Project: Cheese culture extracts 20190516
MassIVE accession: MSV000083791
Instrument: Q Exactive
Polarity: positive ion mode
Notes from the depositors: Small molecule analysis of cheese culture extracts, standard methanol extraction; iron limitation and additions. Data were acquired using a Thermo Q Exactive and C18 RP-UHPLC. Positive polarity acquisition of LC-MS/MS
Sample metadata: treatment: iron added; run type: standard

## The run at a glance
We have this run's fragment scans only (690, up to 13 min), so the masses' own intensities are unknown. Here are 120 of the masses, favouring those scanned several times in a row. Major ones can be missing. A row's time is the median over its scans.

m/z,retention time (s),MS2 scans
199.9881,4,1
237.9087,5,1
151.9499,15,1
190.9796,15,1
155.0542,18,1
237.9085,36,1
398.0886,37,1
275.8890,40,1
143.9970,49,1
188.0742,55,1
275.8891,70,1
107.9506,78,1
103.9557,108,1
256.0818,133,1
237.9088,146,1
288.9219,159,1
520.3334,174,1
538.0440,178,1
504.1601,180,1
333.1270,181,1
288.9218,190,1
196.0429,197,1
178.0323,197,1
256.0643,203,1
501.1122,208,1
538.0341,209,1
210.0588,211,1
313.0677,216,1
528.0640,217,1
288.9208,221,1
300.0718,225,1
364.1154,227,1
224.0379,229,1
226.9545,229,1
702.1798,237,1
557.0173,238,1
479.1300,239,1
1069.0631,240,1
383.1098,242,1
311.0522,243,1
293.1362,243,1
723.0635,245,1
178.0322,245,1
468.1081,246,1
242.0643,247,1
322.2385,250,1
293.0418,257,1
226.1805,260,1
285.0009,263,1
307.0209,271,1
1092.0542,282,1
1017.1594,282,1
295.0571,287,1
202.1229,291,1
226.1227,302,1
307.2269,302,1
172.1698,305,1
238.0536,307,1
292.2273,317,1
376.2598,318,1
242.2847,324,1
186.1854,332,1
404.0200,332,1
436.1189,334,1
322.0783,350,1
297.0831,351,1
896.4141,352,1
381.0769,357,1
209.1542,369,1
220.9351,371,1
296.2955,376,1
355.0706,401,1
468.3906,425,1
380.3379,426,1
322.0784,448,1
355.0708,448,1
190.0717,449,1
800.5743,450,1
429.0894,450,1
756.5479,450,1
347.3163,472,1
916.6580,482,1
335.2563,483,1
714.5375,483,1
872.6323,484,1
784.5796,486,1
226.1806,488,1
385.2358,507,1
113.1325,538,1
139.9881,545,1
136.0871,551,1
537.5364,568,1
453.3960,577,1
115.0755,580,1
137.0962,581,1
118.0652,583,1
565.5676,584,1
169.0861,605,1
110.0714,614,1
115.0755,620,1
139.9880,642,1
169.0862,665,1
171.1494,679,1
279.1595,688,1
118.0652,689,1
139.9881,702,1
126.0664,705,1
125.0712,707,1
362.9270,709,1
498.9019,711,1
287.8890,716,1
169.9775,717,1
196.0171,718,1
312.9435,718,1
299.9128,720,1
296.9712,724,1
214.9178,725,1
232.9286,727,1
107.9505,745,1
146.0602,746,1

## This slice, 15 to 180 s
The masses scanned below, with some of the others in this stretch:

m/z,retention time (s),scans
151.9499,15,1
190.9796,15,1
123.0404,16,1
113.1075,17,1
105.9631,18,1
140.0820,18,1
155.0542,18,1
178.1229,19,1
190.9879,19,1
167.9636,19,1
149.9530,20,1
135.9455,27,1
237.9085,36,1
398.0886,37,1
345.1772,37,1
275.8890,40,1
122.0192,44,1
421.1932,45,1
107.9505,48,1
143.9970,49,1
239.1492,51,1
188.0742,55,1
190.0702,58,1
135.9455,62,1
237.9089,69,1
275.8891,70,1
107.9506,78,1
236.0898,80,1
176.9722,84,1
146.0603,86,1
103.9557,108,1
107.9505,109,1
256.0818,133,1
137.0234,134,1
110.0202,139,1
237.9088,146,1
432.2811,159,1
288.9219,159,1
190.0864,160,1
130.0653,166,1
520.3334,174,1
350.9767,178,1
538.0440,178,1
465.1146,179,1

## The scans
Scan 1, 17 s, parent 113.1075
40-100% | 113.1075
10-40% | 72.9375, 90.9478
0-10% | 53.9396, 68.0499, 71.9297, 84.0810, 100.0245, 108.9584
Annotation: Reads as inorganic or metal-containing ion. Estimated probability 0.80.

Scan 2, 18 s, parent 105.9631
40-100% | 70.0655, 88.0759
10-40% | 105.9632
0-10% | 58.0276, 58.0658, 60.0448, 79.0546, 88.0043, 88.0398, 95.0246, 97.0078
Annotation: Not annotated.

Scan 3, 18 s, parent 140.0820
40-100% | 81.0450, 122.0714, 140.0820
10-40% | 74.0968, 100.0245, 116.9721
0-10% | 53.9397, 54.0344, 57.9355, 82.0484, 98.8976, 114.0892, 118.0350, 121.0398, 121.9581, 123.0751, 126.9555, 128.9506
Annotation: Ion formula C6H10N3O+; adduct and structure open. Another ion of the same compound would help confirm this. Estimated probability 0.90.
Peak formulas, by exact mass: 81.0450 = C4H5N2+; 122.0714 = C6H8N3+; 140.0820 = precursor

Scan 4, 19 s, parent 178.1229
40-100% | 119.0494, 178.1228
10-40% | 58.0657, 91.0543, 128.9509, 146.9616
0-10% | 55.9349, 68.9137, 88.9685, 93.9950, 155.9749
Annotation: Ion formula C11H16NO+; adduct and structure open. Estimated probability 1.00.
Peak formulas, by exact mass: 58.0657 = C3H8N+; 91.0543 = C7H7+; 119.0494 = C8H7O+; 178.1228 = precursor

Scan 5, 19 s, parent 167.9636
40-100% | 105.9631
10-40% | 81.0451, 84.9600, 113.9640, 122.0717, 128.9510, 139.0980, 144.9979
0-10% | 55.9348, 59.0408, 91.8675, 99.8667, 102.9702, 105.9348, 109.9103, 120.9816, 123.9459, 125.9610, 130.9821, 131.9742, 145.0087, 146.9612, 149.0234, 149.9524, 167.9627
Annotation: Unassigned.

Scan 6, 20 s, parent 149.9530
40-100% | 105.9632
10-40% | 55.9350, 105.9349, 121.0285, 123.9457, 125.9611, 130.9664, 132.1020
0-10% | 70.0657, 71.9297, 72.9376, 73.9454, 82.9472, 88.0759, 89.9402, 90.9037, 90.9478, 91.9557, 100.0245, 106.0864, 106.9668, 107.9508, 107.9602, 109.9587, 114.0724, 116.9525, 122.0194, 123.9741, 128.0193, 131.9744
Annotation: Reads as inorganic or metal-containing ion. Estimated probability 0.80.

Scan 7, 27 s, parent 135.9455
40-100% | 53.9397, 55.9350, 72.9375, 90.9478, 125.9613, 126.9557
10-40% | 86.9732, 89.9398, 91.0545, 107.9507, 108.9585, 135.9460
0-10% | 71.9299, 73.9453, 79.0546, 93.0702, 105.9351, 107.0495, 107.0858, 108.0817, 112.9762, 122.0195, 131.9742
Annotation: Reads as inorganic or metal-containing ion. Estimated probability 0.80.

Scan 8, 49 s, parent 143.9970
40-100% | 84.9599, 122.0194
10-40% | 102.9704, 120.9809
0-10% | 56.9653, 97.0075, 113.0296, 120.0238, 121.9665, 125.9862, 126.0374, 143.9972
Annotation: Reads as inorganic or metal-containing ion. Estimated probability 0.80.

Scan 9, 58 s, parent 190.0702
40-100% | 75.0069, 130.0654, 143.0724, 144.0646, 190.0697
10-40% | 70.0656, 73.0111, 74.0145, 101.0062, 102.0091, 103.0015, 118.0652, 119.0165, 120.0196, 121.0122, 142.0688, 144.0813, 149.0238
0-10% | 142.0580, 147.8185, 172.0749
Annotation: Neutral losses: CH2O2 to 144.0646.

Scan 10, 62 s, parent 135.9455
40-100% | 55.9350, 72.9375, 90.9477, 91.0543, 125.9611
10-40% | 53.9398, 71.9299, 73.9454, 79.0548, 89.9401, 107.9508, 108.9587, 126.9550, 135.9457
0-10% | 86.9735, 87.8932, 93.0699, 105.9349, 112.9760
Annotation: Reads as inorganic or metal-containing ion. Estimated probability 0.80.

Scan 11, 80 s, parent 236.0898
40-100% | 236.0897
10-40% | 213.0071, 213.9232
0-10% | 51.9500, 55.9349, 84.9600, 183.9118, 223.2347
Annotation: Ion formula C10H15NNaO4+; adduct and structure open. Another ion of the same compound would help confirm this.

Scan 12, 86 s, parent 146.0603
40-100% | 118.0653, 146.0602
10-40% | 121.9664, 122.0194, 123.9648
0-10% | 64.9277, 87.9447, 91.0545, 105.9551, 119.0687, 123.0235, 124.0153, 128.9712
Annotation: Ion formula C9H8NO+; adduct and structure open. This scan alone may not settle the call. Estimated probability 0.98.
Peak formulas, by exact mass: 91.0545 = C7H7+; 118.0653 = C8H8N+; 146.0602 = precursor

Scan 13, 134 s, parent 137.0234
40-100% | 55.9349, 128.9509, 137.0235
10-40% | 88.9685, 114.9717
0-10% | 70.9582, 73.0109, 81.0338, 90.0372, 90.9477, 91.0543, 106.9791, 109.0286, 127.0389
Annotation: Reads as inorganic or metal-containing ion. Estimated probability 0.80.

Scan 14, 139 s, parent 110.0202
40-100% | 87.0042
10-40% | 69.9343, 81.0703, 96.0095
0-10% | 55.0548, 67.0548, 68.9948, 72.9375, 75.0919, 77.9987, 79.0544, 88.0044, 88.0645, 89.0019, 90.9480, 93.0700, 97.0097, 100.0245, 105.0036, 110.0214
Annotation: Not annotated.

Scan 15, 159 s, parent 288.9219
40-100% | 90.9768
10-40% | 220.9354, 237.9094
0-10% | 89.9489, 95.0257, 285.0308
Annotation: Reads as inorganic or metal-containing ion. Estimated probability 0.80.

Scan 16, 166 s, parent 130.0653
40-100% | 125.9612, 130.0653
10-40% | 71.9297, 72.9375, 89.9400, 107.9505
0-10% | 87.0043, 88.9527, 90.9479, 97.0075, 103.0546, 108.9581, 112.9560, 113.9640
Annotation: Ion formula probably C9H8N+. Much of the strong signal is not assigned to this ion.

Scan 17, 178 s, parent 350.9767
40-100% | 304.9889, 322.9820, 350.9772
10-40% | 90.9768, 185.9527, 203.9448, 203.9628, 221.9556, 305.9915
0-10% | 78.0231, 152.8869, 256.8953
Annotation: Neutral losses: CO to 322.9820. Ranked ion formulas (unconfirmed): C9H7N2O11S+ 0.21.

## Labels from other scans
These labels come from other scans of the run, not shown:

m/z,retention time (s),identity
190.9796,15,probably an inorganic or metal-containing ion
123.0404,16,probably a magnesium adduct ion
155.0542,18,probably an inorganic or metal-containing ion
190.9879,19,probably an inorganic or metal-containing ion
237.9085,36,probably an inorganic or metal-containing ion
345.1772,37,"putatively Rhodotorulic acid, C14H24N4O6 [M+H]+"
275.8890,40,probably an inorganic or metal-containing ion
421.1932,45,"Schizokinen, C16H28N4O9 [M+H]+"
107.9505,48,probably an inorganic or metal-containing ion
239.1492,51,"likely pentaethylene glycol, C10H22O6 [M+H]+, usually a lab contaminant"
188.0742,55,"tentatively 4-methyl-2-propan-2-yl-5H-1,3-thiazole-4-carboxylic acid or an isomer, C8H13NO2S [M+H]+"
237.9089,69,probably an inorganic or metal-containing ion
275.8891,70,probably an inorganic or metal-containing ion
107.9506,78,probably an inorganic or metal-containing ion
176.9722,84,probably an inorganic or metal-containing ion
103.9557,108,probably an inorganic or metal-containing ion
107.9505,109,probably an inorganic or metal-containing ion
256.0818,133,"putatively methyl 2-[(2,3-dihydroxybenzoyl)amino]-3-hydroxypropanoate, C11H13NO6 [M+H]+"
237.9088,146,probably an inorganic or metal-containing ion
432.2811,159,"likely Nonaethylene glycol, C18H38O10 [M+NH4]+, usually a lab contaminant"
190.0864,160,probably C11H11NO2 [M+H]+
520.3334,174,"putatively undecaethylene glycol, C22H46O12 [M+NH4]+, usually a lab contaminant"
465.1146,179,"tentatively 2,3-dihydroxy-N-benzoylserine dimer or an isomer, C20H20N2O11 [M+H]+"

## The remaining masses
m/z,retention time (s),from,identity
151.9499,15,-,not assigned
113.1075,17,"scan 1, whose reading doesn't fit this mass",not assigned
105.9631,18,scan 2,not assigned
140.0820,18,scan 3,probably C6H10N3O+
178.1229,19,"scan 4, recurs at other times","C11H16NO+ (perhaps background, or a peak's tail)"
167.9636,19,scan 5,not assigned
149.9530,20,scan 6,probably an inorganic or metal-containing ion
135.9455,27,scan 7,probably an inorganic or metal-containing ion
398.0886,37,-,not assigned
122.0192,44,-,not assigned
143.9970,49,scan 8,probably an inorganic or metal-containing ion
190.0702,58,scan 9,not assigned
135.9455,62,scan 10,probably an inorganic or metal-containing ion
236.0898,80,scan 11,probably C10H15NNaO4+
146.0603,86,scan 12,probably C9H8NO+
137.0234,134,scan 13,probably an inorganic or metal-containing ion
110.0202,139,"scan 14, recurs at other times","not assigned (perhaps background, or a peak's tail)"
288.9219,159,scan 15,probably an inorganic or metal-containing ion
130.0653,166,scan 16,tentatively C9H8N+ (the spectrum may be mixed)
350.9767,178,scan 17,not assigned
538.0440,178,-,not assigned